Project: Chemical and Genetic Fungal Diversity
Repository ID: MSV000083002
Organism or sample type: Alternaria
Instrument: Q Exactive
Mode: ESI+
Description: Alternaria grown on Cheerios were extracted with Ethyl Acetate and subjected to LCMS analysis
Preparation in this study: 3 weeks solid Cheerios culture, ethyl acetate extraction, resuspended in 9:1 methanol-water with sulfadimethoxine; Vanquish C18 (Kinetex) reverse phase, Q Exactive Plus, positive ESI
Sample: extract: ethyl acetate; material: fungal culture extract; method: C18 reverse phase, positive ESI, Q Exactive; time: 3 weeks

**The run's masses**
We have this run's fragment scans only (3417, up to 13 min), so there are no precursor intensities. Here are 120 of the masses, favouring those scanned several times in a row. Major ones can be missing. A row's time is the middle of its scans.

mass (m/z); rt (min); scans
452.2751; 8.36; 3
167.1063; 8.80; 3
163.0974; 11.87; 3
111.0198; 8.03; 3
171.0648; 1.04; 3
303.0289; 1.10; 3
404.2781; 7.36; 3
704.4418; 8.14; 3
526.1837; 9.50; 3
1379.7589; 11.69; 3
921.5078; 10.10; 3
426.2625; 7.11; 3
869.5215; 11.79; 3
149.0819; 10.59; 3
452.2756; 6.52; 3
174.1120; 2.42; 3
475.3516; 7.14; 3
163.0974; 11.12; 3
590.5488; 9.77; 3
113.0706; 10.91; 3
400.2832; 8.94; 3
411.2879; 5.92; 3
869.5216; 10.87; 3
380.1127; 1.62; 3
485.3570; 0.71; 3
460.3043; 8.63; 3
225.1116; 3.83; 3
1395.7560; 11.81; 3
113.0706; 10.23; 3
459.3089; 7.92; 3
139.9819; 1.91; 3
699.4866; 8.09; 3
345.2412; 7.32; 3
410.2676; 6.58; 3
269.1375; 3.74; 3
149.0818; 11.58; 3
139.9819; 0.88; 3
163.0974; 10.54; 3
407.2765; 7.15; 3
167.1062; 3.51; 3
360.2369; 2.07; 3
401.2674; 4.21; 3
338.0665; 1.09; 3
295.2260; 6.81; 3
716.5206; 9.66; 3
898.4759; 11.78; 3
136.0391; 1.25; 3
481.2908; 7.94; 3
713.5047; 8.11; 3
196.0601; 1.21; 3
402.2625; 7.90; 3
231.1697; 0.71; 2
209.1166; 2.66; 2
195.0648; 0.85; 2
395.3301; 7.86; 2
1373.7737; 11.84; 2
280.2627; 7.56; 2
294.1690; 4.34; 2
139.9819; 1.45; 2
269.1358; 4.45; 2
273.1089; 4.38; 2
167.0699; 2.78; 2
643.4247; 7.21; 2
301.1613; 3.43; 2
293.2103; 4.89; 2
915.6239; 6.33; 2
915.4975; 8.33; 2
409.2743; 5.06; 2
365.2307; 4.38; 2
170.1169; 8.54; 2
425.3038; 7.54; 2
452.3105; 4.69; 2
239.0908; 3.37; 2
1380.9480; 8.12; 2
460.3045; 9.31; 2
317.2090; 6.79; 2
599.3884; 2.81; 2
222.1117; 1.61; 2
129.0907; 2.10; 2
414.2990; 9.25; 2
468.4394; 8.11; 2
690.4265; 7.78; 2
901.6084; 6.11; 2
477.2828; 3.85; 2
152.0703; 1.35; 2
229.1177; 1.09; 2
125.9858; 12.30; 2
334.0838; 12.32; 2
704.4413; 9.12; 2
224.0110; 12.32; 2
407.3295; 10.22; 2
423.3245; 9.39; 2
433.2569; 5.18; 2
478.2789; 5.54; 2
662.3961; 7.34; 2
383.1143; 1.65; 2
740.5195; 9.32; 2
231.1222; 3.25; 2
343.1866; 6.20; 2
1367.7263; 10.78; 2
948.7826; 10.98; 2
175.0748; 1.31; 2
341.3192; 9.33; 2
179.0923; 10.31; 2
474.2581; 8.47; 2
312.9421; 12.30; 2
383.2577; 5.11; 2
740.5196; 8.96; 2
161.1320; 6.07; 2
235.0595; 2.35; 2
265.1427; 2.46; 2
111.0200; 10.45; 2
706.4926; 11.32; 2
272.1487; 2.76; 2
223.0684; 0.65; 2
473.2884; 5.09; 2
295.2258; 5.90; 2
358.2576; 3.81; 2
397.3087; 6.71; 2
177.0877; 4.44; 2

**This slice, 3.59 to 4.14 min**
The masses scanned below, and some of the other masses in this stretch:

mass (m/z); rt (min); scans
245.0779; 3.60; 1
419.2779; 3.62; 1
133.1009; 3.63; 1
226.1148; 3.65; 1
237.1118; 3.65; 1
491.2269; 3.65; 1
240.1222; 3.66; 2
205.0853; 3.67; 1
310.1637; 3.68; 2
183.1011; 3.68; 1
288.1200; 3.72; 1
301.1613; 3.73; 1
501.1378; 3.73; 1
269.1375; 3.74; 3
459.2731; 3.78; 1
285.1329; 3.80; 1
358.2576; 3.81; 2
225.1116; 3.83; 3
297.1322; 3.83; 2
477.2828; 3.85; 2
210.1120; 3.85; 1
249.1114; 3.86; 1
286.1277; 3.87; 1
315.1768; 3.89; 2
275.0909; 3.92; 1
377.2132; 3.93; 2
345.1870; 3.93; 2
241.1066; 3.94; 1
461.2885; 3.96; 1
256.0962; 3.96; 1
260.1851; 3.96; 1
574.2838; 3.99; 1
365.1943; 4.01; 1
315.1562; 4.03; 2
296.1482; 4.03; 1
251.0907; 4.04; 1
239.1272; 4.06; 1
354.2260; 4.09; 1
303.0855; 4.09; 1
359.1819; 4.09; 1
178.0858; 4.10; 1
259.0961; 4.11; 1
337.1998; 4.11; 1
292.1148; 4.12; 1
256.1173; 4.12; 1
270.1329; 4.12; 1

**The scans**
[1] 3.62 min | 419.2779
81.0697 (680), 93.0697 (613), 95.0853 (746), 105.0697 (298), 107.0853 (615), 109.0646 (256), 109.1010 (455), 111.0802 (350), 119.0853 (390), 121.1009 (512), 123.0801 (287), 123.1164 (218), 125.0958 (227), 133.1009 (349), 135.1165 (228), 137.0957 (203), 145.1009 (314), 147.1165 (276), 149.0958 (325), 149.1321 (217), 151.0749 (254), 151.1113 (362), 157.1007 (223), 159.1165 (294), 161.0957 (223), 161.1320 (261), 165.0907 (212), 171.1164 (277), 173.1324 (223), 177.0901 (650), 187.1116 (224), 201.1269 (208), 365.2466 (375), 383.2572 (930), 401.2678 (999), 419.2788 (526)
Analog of terpestacin (CC1=CCC2(C)C(=O)C(=O)C(=C(C)CO)C2CCC(C)C(O)CCC(C)=CCC1); mass difference +15.9949, +O. That gives C25H38O5 ([M+H]+). Treat the relationship as a lead only.
Peaks: m/z 81.0697 C6H9+ | m/z 93.0697 C7H9+ | m/z 95.0853 C7H11+ | m/z 105.0697 C8H9+ | m/z 107.0853 C8H11+ | m/z 109.0646 C7H9O+ | m/z 109.1010 C8H13+ | m/z 111.0802 C7H11O+ | m/z 119.0853 C9H11+ | m/z 123.0801 C8H11O+ | m/z 123.1164 C9H15+ | m/z 125.0958 C8H13O+ | m/z 133.1009 C10H13+ | m/z 135.1165 C10H15+ | m/z 137.0957 C9H13O+ | m/z 145.1009 C11H13+ | m/z 147.1165 C11H15+ | m/z 149.0958 C10H13O+ | m/z 149.1321 C11H17+ | m/z 151.0749 C9H11O2+ | m/z 151.1113 C10H15O+ | m/z 157.1007 C12H13+ | m/z 159.1165 C12H15+ | m/z 161.0957 C11H13O+ | m/z 161.1320 C12H17+ | m/z 165.0907 C10H13O2+ | m/z 171.1164 C13H15+ | m/z 173.1324 C13H17+ | m/z 177.0901 C11H13O2+ | m/z 187.1116 C13H15O+ | m/z 201.1269 C14H17O+ | m/z 383.2572 C25H35O3+ loss of 2 H2O | m/z 401.2678 C25H37O4+ loss of H2O | m/z 419.2788 C25H39O5+ (precursor)

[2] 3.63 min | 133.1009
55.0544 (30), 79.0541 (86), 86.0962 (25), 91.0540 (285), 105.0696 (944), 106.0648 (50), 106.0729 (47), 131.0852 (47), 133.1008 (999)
Ion formula C10H13+; adduct and structure open. (p = 1.00).
Peaks: m/z 79.0541 C6H7+ loss of C4H6 | m/z 91.0540 C7H7+ loss of C3H6 | m/z 105.0696 C8H9+ loss of C2H4 | m/z 133.1008 C10H13+ (precursor)

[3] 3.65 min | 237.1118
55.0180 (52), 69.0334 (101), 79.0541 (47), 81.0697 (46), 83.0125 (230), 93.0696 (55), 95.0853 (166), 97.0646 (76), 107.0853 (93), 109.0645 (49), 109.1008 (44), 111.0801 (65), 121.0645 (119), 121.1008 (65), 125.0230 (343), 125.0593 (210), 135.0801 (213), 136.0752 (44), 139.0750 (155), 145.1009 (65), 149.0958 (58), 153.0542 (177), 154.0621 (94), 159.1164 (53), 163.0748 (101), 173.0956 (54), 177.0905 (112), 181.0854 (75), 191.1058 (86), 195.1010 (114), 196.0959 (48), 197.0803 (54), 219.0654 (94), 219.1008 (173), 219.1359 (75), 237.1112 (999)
Ion formula C13H17O4+; adduct and structure open. (p = 1.00).
Peaks: m/z 55.0180 C3H3O+ loss of C10H14O3 | m/z 69.0334 C4H5O+ loss of C9H12O3 | m/z 79.0541 C6H7+ loss of C7H10O4 | m/z 81.0697 C6H9+ loss of C7H8O4 | m/z 83.0125 C4H3O2+ loss of C9H14O2 | m/z 93.0696 C7H9+ loss of C6H8O4 | m/z 95.0853 C7H11+ loss of C6H6O4 | m/z 97.0646 C6H9O+ loss of C7H8O3 | m/z 107.0853 C8H11+ loss of C5H6O4 | m/z 109.0645 C7H9O+ loss of C6H8O3 | m/z 109.1008 C8H13+ loss of C5H4O4 | m/z 111.0801 C7H11O+ loss of C6H6O3 | m/z 121.0645 C8H9O+ loss of C5H8O3 | m/z 125.0230 C6H5O3+ loss of C7H12O | m/z 125.0593 C7H9O2+ loss of C6H8O2 | m/z 135.0801 C9H11O+ loss of C4H6O3 | m/z 139.0750 C8H11O2+ loss of C5H6O2 | m/z 145.1009 C11H13+ loss of C2H4O4 | m/z 149.0958 C10H13O+ loss of C3H4O3 | m/z 153.0542 C8H9O3+ loss of C5H8O | m/z 154.0621 C8H10O3+• | m/z 159.1164 C12H15+ loss of CH2O4 | m/z 163.0748 C10H11O2+ loss of C3H6O2 | m/z 173.0956 C12H13O+ loss of CH2O2 + H2O | m/z 177.0905 C11H13O2+ loss of C2H4O2 | m/z 181.0854 C10H13O3+ loss of C3H4O | m/z 191.1058 C12H15O2+ loss of CH2O2 | m/z 195.1010 C11H15O3+ loss of C2H2O | m/z 197.0803 C10H13O4+ loss of C3H4 | m/z 219.1008 C13H15O3+ loss of H2O | m/z 237.1112 C13H17O4+ (precursor)

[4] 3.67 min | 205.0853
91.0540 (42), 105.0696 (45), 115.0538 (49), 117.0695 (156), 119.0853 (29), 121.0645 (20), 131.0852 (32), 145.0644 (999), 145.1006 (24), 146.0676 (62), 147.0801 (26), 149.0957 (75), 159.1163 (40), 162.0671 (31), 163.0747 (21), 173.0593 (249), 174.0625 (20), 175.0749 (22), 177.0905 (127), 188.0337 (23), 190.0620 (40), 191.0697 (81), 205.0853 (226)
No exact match. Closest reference: Sinapyl alcohol, COc1cc(C=CCO)cc(OC)c1O ([M+H-H2O]+ 193.0859), shifted by +12.0000 (+C). That gives C12H13O3+. The link is tentative.
Peaks: m/z 91.0540 C7H7+ loss of C5H6O3 | m/z 105.0696 C8H9+ loss of C4H4O3 | m/z 115.0538 C9H7+ loss of C3H6O3 | m/z 117.0695 C9H9+ loss of C3H4O3 | m/z 119.0853 C9H11+ loss of C3H2O3 | m/z 121.0645 C8H9O+ loss of C4H4O2 | m/z 131.0852 C10H11+ loss of C2H2O3 | m/z 145.0644 C10H9O+ loss of C2H4O2 | m/z 147.0801 C10H11O+ loss of C2H2O2 | m/z 173.0593 C11H9O2+ loss of CH4O | m/z 177.0905 C11H13O2+ loss of CO | m/z 205.0853 C12H13O3+ (precursor)

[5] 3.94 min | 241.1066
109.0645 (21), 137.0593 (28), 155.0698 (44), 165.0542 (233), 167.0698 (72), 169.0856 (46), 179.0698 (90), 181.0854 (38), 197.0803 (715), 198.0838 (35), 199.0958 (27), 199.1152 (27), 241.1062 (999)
C12H17O5+; most likely C12H16O5 as [M+H]+. No structure assigned. (p = 0.93).
Ranked candidates for C12H16O5 [M+H]+: COC(=O)C1=C2CCC3(CC2OC1)OCCO3, p=0.12 | COC(=O)C1C(=O)CC2CC3(CC21)OCCO3, p=0.08 | COc1c2c(oc(=O)c1C)C(C)(O)C(C)OC2 (in silico), p=0.06 | COC(=O)C1=CC(C)CC(=O)C1C1OCCO1, p=0.06 | COC1=CC(=O)OC12CCC1(CC2)OCCO1, p=0.03 | other, p=0.65
Peaks: m/z 155.0698 C8H11O3+ loss of C4H6O2 | m/z 165.0542 C9H9O3+ loss of C3H8O2 | m/z 167.0698 C9H11O3+ loss of C3H6O2 | m/z 169.0856 C9H13O3+ loss of C3H4O2 | m/z 179.0698 C10H11O3+ loss of C2H6O2 | m/z 181.0854 C10H13O3+ loss of C2H4O2 | m/z 197.0803 C10H13O4+ loss of C2H4O | m/z 241.1062 C12H17O5+ (precursor)

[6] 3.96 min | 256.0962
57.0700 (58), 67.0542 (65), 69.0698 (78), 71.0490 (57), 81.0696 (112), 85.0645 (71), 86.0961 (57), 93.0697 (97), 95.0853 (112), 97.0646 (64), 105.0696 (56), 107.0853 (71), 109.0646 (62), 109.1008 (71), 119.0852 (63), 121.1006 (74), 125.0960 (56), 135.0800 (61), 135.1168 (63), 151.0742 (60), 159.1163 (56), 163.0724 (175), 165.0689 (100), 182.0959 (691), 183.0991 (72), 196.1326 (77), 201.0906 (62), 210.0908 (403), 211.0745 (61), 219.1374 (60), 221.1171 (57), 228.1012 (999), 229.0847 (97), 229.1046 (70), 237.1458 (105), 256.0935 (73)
Ion formula C15H14NO3+; adduct and structure open. (p = 0.99).
Peaks: m/z 67.0542 C5H7+ loss of C10H7NO3 | m/z 69.0698 C5H9+ loss of C10H5NO3 | m/z 71.0490 C4H7O+ loss of C11H7NO2 | m/z 81.0696 C6H9+ loss of C9H5NO3 | m/z 85.0645 C5H9O+ loss of C10H5NO2 | m/z 93.0697 C7H9+ loss of C8H5NO3 | m/z 97.0646 C6H9O+ loss of C9H5NO2 | m/z 105.0696 C8H9+ loss of C7H5NO3 | m/z 109.0646 C7H9O+ loss of C8H5NO2 | m/z 119.0852 C9H11+ loss of C6H3NO3 | m/z 135.0800 C9H11O+ loss of C6H3NO2 | m/z 151.0742 C9H11O2+ loss of C6H3NO | m/z 165.0689 C13H9+ loss of C2H5NO3 | m/z 182.0959 C13H12N+ loss of C2H2O3 | m/z 201.0906 C13H13O2+ loss of C2HNO | m/z 210.0908 C14H12NO+ loss of CH2O2 | m/z 211.0745 C14H11O2+ loss of CH3NO | m/z 228.1012 C14H14NO2+ loss of CO | m/z 229.0847 C14H13O3+ loss of HCN | m/z 256.0935 C15H14NO3+ (precursor)

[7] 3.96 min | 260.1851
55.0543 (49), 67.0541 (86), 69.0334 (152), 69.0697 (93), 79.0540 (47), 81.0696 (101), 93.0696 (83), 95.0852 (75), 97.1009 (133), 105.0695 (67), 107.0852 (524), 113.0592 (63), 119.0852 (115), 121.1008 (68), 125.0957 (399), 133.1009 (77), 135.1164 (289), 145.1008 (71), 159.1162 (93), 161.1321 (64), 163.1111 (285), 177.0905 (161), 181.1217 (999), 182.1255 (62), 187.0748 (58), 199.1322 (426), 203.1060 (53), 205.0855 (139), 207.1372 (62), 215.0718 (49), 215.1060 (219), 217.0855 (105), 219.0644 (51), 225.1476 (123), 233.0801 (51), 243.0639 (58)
C13H26NO4+; most likely C13H22O4 as [M+NH4]+. No structure assigned. (p = 0.98).
Peaks: m/z 55.0543 C4H7+ | m/z 67.0541 C5H7+ loss of C8H19NO4 | m/z 69.0334 C4H5O+ loss of C9H21NO3 | m/z 69.0697 C5H9+ loss of C8H17NO4 | m/z 79.0540 C6H7+ | m/z 81.0696 C6H9+ loss of C7H17NO4 | m/z 93.0696 C7H9+ | m/z 95.0852 C7H11+ loss of C6H15NO4 | m/z 97.1009 C7H13+ loss of C6H13NO4 | m/z 105.0695 C8H9+ | m/z 107.0852 C8H11+ | m/z 113.0592 C6H9O2+ loss of C7H17NO2 | m/z 119.0852 C9H11+ | m/z 125.0957 C8H13O+ loss of C5H13NO3 | m/z 133.1009 C10H13+ | m/z 135.1164 C10H15+ | m/z 145.1008 C11H13+ | m/z 159.1162 C12H15+ | m/z 161.1321 C12H17+ | m/z 163.1111 C11H15O+ | m/z 181.1217 C11H17O2+ | m/z 199.1322 C11H19O3+ loss of C2H7NO | m/z 207.1372 C13H19O2+ loss of 2 H2O + NH3 | m/z 225.1476 C13H21O3+ loss of H2O + NH3

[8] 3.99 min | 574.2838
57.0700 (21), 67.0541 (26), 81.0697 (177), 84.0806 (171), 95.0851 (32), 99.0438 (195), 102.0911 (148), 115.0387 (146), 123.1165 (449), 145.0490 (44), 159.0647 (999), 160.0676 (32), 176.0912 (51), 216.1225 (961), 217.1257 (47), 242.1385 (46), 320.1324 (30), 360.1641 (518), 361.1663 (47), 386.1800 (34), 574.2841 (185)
Ion formula probably C27H44NO12+. (p = 0.78).
Peaks: m/z 81.0697 C6H9+ | m/z 84.0806 C5H10N+ | m/z 99.0438 C5H7O2+ | m/z 102.0911 C5H12NO+ | m/z 115.0387 C5H7O3+ | m/z 123.1165 C9H15+ | m/z 145.0490 C6H9O4+ | m/z 159.0647 C7H11O4+ | m/z 176.0912 C7H14NO4+ | m/z 216.1225 C10H18NO4+ | m/z 242.1385 C12H20NO4+ | m/z 360.1641 C16H26NO8+ | m/z 574.2841 C27H44NO12+ (precursor)

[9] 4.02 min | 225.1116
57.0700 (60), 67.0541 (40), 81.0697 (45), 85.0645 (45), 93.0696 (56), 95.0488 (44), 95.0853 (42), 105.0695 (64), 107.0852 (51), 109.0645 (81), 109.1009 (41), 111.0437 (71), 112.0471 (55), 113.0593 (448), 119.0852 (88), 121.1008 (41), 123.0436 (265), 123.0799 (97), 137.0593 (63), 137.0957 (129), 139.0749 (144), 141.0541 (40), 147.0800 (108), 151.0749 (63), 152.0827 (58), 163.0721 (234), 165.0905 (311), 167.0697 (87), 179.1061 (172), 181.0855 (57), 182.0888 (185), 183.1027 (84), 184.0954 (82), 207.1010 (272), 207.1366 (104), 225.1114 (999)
Ion formula C12H17O4+; adduct and structure open. (p = 1.00).
Peaks: m/z 57.0700 C4H9+ loss of C8H8O4 | m/z 67.0541 C5H7+ loss of C7H10O4 | m/z 81.0697 C6H9+ loss of C6H8O4 | m/z 85.0645 C5H9O+ loss of C7H8O3 | m/z 93.0696 C7H9+ loss of C5H8O4 | m/z 95.0488 C6H7O+ loss of C6H10O3 | m/z 95.0853 C7H11+ loss of C5H6O4 | m/z 105.0695 C8H9+ loss of C4H8O4 | m/z 107.0852 C8H11+ loss of C4H6O4 | m/z 109.0645 C7H9O+ loss of C5H8O3 | m/z 109.1009 C8H13+ loss of C4H4O4 | m/z 111.0437 C6H7O2+ loss of C6H10O2 | m/z 113.0593 C6H9O2+ loss of C6H8O2 | m/z 119.0852 C9H11+ loss of C3H6O4 | m/z 123.0436 C7H7O2+ loss of C5H10O2 | m/z 123.0799 C8H11O+ loss of C4H6O3 | m/z 137.0593 C8H9O2+ loss of C4H8O2 | m/z 137.0957 C9H13O+ loss of C3H4O3 | m/z 139.0749 C8H11O2+ loss of C4H6O2 | m/z 141.0541 C7H9O3+ loss of C5H8O | m/z 147.0800 C10H11O+ loss of C2H6O3 | m/z 151.0749 C9H11O2+ loss of C3H6O2 | m/z 152.0827 C9H12O2+• | m/z 165.0905 C10H13O2+ loss of C2H4O2 | m/z 167.0697 C9H11O3+ loss of C3H6O | m/z 179.1061 C11H15O2+ loss of CH2O2 | m/z 181.0855 C10H13O3+ loss of C2H4O | m/z 207.1010 C12H15O3+ loss of H2O | m/z 225.1114 C12H17O4+ (precursor)

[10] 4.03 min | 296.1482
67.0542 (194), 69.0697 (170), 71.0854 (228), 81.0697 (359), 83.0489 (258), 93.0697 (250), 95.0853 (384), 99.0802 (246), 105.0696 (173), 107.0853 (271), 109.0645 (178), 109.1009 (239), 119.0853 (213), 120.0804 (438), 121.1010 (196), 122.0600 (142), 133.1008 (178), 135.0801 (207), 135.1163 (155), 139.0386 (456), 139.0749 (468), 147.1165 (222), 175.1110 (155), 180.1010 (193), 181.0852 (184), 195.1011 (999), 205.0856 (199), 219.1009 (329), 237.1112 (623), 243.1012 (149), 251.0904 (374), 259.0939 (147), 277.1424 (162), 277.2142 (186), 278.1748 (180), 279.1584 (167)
Ion formula C15H22NO5+; adduct and structure open. (p = 0.93).
Peaks: m/z 67.0542 C5H7+ | m/z 69.0697 C5H9+ | m/z 71.0854 C5H11+ | m/z 81.0697 C6H9+ | m/z 83.0489 C5H7O+ | m/z 93.0697 C7H9+ | m/z 95.0853 C7H11+ | m/z 99.0802 C6H11O+ loss of C9H11NO4 | m/z 105.0696 C8H9+ loss of C7H13NO5 | m/z 107.0853 C8H11+ loss of C7H11NO5 | m/z 109.0645 C7H9O+ loss of C8H13NO4 | m/z 109.1009 C8H13+ loss of C7H9NO5 | m/z 119.0853 C9H11+ loss of C6H11NO5 | m/z 133.1008 C10H13+ loss of C5H9NO5 | m/z 135.0801 C9H11O+ loss of C6H11NO4 | m/z 135.1163 C10H15+ loss of C5H7NO5 | m/z 139.0386 C7H7O3+ loss of C8H15NO2 | m/z 139.0749 C8H11O2+ loss of C7H11NO3 | m/z 147.1165 C11H15+ loss of C4H7NO5 | m/z 175.1110 C12H15O+ loss of C3H7NO4 | m/z 180.1010 C10H14NO2+ loss of C5H8O3 | m/z 181.0852 C10H13O3+ loss of C5H9NO2 | m/z 195.1011 C11H15O3+ loss of C4H7NO2 | m/z 205.0856 C12H13O3+ loss of C3H9NO2 | m/z 219.1009 C13H15O3+ loss of C2H7NO2 | m/z 237.1112 C13H17O4+ loss of C2H5NO | m/z 243.1012 C15H15O3+ loss of 2 H2O + NH3 | m/z 251.0904 C13H15O5+ loss of C2H7N

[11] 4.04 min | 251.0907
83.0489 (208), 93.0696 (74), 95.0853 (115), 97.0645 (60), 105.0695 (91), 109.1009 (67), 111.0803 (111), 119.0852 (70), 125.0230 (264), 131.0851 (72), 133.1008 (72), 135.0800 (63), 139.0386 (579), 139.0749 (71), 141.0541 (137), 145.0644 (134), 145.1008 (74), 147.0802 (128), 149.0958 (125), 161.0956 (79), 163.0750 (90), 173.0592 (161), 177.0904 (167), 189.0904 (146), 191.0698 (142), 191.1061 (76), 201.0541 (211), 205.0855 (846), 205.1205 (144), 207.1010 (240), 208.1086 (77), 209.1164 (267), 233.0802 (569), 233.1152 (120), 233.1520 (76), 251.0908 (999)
Ion formula C13H15O5+; adduct and structure open. (p = 1.00).
Peaks: m/z 83.0489 C5H7O+ loss of C8H8O4 | m/z 93.0696 C7H9+ loss of C6H6O5 | m/z 95.0853 C7H11+ loss of C6H4O5 | m/z 97.0645 C6H9O+ loss of C7H6O4 | m/z 105.0695 C8H9+ loss of C5H6O5 | m/z 111.0803 C7H11O+ loss of C6H4O4 | m/z 119.0852 C9H11+ loss of C4H4O5 | m/z 125.0230 C6H5O3+ loss of C7H10O2 | m/z 131.0851 C10H11+ loss of C3H4O5 | m/z 133.1008 C10H13+ loss of C3H2O5 | m/z 135.0800 C9H11O+ loss of C4H4O4 | m/z 139.0386 C7H7O3+ loss of C6H8O2 | m/z 139.0749 C8H11O2+ loss of C5H4O3 | m/z 141.0541 C7H9O3+ loss of C6H6O2 | m/z 145.0644 C10H9O+ loss of C3H6O4 | m/z 145.1008 C11H13+ loss of C2H2O5 | m/z 147.0802 C10H11O+ loss of C3H4O4 | m/z 149.0958 C10H13O+ loss of C3H2O4 | m/z 161.0956 C11H13O+ loss of C2H2O4 | m/z 163.0750 C10H11O2+ loss of C3H4O3 | m/z 173.0592 C11H9O2+ loss of C2H6O3 | m/z 177.0904 C11H13O2+ loss of C2H2O3 | m/z 189.0904 C12H13O2+ loss of CH2O3 | m/z 191.0698 C11H11O3+ loss of C2H4O2 | m/z 201.0541 C12H9O3+ | m/z 205.0855 C12H13O3+ loss of CH2O2 | m/z 207.1010 C12H15O3+ loss of CO2 | m/z 233.0802 C13H13O4+ loss of H2O | m/z 251.0908 C13H15O5+ (precursor)

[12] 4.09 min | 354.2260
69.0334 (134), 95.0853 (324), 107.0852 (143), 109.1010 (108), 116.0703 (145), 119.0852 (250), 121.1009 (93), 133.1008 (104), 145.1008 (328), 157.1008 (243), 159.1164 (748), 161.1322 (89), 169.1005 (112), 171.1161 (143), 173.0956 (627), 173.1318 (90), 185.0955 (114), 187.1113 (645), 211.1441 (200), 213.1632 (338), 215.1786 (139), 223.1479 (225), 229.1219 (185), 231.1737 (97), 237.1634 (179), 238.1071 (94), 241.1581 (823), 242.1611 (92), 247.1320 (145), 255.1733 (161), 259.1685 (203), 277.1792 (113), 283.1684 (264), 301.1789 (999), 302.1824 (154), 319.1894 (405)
C19H32NO5+; most likely C19H28O5 as [M+NH4]+. No structure assigned. (p = 0.99).
Peaks: m/z 69.0334 C4H5O+ | m/z 95.0853 C7H11+ | m/z 107.0852 C8H11+ | m/z 109.1010 C8H13+ | m/z 119.0852 C9H11+ | m/z 133.1008 C10H13+ | m/z 145.1008 C11H13+ | m/z 157.1008 C12H13+ | m/z 159.1164 C12H15+ loss of C7H17NO5 | m/z 161.1322 C12H17+ loss of C7H15NO5 | m/z 169.1005 C13H13+ | m/z 171.1161 C13H15+ | m/z 173.0956 C12H13O+ | m/z 173.1318 C13H17+ loss of C6H15NO5 | m/z 185.0955 C13H13O+ | m/z 187.1113 C13H15O+ | m/z 213.1632 C16H21+ | m/z 215.1786 C16H23+ loss of C3H9NO5 | m/z 223.1479 C17H19+ | m/z 231.1737 C16H23O+ loss of C3H9NO4 | m/z 237.1634 C18H21+ | m/z 238.1071 C12H16NO4+ loss of C7H16O | m/z 241.1581 C17H21O+ | m/z 255.1733 C18H23O+ | m/z 259.1685 C17H23O2+ | m/z 277.1792 C17H25O3+ loss of C2H7NO2 | m/z 283.1684 C19H23O2+ | m/z 301.1789 C19H25O3+ loss of 2 H2O + NH3 | m/z 319.1894 C19H27O4+ loss of H2O + NH3

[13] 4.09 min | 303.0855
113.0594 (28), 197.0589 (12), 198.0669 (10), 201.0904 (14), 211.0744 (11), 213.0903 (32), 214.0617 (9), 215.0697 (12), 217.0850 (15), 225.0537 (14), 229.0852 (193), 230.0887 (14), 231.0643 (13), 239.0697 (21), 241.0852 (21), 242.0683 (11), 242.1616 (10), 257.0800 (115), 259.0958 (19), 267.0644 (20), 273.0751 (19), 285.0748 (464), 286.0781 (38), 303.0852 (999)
C16H15O6+; most likely C16H14O6 as [M+H]+. No structure assigned. (p = 0.94).
Peaks: m/z 113.0594 C6H9O2+ loss of C10H6O4 | m/z 213.0903 C14H13O2+ loss of C2H2O4 | m/z 229.0852 C14H13O3+ loss of C2H2O3 | m/z 239.0697 C15H11O3+ loss of CH2O2 + H2O | m/z 241.0852 C15H13O3+ loss of CH2O3 | m/z 257.0800 C15H13O4+ loss of CH2O2 | m/z 259.0958 C15H15O4+ loss of CO2 | m/z 267.0644 C16H11O4+ loss of 2 H2O | m/z 273.0751 C15H13O5+ loss of CH2O | m/z 285.0748 C16H13O5+ loss of H2O | m/z 303.0852 C16H15O6+ (precursor)

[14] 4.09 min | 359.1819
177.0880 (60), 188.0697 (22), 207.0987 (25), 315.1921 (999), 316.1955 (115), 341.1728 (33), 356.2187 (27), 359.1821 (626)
Appears at about the same time as scan 12, and together they fit one molecule, C19H28O5, as [M+NH4]+ there and [M+Na]+ here. That would make the ion C19H28NaO5+.
Peaks: m/z 177.0880 C9H14NaO2+ loss of C10H14O3 | m/z 315.1921 C18H28NaO3+ loss of CO2 | m/z 359.1821 C19H28NaO5+ (precursor)

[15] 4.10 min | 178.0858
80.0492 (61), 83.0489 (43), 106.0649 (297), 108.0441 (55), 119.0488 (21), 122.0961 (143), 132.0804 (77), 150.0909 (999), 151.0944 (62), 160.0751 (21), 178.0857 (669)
Ion formula C10H12NO2+; adduct and structure open. (p = 1.00).
Peaks: m/z 80.0492 C5H6N+ loss of C5H6O2 | m/z 83.0489 C5H7O+ loss of C5H5NO | m/z 106.0649 C7H8N+ loss of C3H4O2 | m/z 108.0441 C6H6NO+ loss of C4H6O | m/z 122.0961 C8H12N+ loss of C2O2 | m/z 132.0804 C9H10N+ loss of CH2O2 | m/z 150.0909 C9H12NO+ loss of CO | m/z 178.0857 C10H12NO2+ (precursor)

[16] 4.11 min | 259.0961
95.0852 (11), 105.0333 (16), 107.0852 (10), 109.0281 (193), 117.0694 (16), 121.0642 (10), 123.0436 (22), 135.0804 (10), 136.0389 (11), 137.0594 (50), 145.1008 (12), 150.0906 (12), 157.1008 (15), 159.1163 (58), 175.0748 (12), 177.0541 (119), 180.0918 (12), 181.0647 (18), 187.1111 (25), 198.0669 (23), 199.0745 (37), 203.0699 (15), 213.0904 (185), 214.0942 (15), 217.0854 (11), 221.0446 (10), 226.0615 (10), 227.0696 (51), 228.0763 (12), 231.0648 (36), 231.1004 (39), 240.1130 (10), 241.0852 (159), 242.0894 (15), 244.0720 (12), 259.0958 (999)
Ion formula C15H15O4+; adduct and structure open. (p = 1.00).
Peaks: m/z 95.0852 C7H11+ loss of C8H4O4 | m/z 105.0333 C7H5O+ loss of C8H10O3 | m/z 107.0852 C8H11+ loss of C7H4O4 | m/z 109.0281 C6H5O2+ loss of C9H10O2 | m/z 117.0694 C9H9+ loss of C6H6O4 | m/z 121.0642 C8H9O+ loss of C7H6O3 | m/z 123.0436 C7H7O2+ loss of C8H8O2 | m/z 135.0804 C9H11O+ loss of C6H4O3 | m/z 137.0594 C8H9O2+ loss of C7H6O2 | m/z 145.1008 C11H13+ loss of C4H2O4 | m/z 157.1008 C12H13+ loss of C3H2O4 | m/z 159.1163 C12H15+ loss of C3O4 | m/z 175.0748 C11H11O2+ loss of C4H4O2 | m/z 177.0541 C10H9O3+ loss of C5H6O | m/z 181.0647 C13H9O+ loss of C2H6O3 | m/z 187.1111 C13H15O+ loss of C2O3 | m/z 198.0669 C13H10O2+• | m/z 199.0745 C13H11O2+ loss of C2H4O2 | m/z 203.0699 C12H11O3+ loss of C3H4O | m/z 213.0904 C14H13O2+ loss of CH2O2 | m/z 217.0854 C13H13O3+ loss of C2H2O | m/z 227.0696 C14H11O3+ loss of CH4O | m/z 231.0648 C13H11O4+ loss of C2H4 | m/z 231.1004 C14H15O3+ loss of CO | m/z 241.0852 C15H13O3+ loss of H2O | m/z 259.0958 C15H15O4+ (precursor)

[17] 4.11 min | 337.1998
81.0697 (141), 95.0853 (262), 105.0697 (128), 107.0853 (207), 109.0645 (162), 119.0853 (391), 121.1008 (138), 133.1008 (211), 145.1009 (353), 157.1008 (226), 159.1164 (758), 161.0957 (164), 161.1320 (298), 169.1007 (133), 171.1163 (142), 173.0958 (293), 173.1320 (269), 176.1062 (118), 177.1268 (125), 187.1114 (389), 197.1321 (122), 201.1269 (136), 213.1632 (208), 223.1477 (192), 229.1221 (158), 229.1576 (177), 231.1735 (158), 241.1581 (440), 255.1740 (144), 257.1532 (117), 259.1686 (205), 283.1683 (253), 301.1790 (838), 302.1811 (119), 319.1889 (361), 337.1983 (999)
Appears at about the same time as scan 12, and the two masses fit one molecule, C19H28O5, as [M+NH4]+ there and [M+H]+ here. That would make the ion C19H29O5+.
Peaks: m/z 81.0697 C6H9+ | m/z 95.0853 C7H11+ | m/z 105.0697 C8H9+ | m/z 107.0853 C8H11+ | m/z 109.0645 C7H9O+ | m/z 119.0853 C9H11+ | m/z 133.1008 C10H13+ | m/z 145.1009 C11H13+ loss of C8H16O5 | m/z 157.1008 C12H13+ loss of C7H16O5 | m/z 159.1164 C12H15+ loss of C7H14O5 | m/z 161.0957 C11H13O+ loss of C8H16O4 | m/z 161.1320 C12H17+ loss of C7H12O5 | m/z 169.1007 C13H13+ | m/z 171.1163 C13H15+ loss of C6H14O5 | m/z 173.0958 C12H13O+ loss of C7H16O4 | m/z 173.1320 C13H17+ loss of C6H12O5 | m/z 177.1268 C12H17O+ loss of C7H12O4 | m/z 187.1114 C13H15O+ loss of C6H14O4 | m/z 201.1269 C14H17O+ loss of C5H12O4 | m/z 213.1632 C16H21+ loss of C3H8O5 | m/z 223.1477 C17H19+ | m/z 229.1576 C16H21O+ loss of C3H8O4 | m/z 231.1735 C16H23O+ loss of C3H6O4 | m/z 241.1581 C17H21O+ | m/z 255.1740 C18H23O+ | m/z 257.1532 C17H21O2+ | m/z 259.1686 C17H23O2+ loss of C2H6O3 | m/z 283.1683 C19H23O2+ loss of 3 H2O | m/z 301.1790 C19H25O3+ loss of 2 H2O | m/z 319.1889 C19H27O4+ loss of H2O | m/z 337.1983 C19H29O5+ (precursor)

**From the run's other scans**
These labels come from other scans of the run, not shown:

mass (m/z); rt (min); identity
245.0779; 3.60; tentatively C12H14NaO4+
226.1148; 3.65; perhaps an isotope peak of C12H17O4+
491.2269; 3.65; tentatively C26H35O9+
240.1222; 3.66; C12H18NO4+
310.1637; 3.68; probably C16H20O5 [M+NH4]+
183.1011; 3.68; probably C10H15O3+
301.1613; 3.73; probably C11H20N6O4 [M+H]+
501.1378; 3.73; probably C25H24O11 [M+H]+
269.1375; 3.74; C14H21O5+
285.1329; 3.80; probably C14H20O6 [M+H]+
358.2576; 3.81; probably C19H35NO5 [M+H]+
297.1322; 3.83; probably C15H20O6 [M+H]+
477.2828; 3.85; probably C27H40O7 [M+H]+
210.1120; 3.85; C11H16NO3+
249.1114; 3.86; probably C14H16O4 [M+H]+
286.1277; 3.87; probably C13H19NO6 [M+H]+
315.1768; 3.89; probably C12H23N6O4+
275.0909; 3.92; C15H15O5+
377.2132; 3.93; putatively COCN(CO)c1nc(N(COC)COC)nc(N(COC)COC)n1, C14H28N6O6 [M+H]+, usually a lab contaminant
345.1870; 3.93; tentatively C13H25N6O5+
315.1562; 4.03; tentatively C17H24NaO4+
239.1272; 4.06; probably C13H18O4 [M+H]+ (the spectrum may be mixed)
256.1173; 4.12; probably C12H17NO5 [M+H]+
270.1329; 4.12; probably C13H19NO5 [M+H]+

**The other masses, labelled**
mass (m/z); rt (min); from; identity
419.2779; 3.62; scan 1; probably C25H38O5 [M+H]+
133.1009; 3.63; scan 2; C10H13+
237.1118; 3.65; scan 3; C13H17O4+
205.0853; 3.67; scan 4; C12H13O3+
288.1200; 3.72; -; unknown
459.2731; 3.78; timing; probably [M+H-H2O]+ of the molecule that gives 477.2828 (C27H40O7)
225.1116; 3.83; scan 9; C12H17O4+
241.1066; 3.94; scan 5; probably C12H16O5 [M+H]+
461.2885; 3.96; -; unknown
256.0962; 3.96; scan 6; C15H14NO3+
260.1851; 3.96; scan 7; probably C13H22O4 [M+NH4]+
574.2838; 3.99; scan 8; tentatively C27H44NO12+
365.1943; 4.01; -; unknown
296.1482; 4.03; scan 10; C15H22NO5+
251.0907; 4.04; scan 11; C13H15O5+
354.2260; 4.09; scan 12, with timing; probably [M+NH4]+ of the molecule that gives 337.1998 (C19H28O5)
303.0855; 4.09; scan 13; probably C16H14O6 [M+H]+
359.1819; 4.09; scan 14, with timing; probably [M+Na]+ of the molecule that gives 337.1998 (C19H28O5)
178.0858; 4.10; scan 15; C10H12NO2+
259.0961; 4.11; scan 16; C15H15O4+
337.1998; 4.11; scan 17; probably C19H28O5 [M+H]+
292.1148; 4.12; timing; probably [M+Na]+ of the molecule that gives 270.1329 (C13H19NO5)

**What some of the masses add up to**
- At 3.85 min, 2 masses probably come from one molecule, C27H40O7: 477.2828 [M+H]+ and 459.2731 [M+H-H2O]+.
- At 4.11 min, 3 masses probably come from one molecule, C19H28O5: 337.1998 [M+H]+, 359.1819 [M+Na]+ and 354.2260 [M+NH4]+.
- At 4.12 min, 2 masses probably come from one molecule, C13H19NO5: 270.1329 [M+H]+ and 292.1148 [M+Na]+.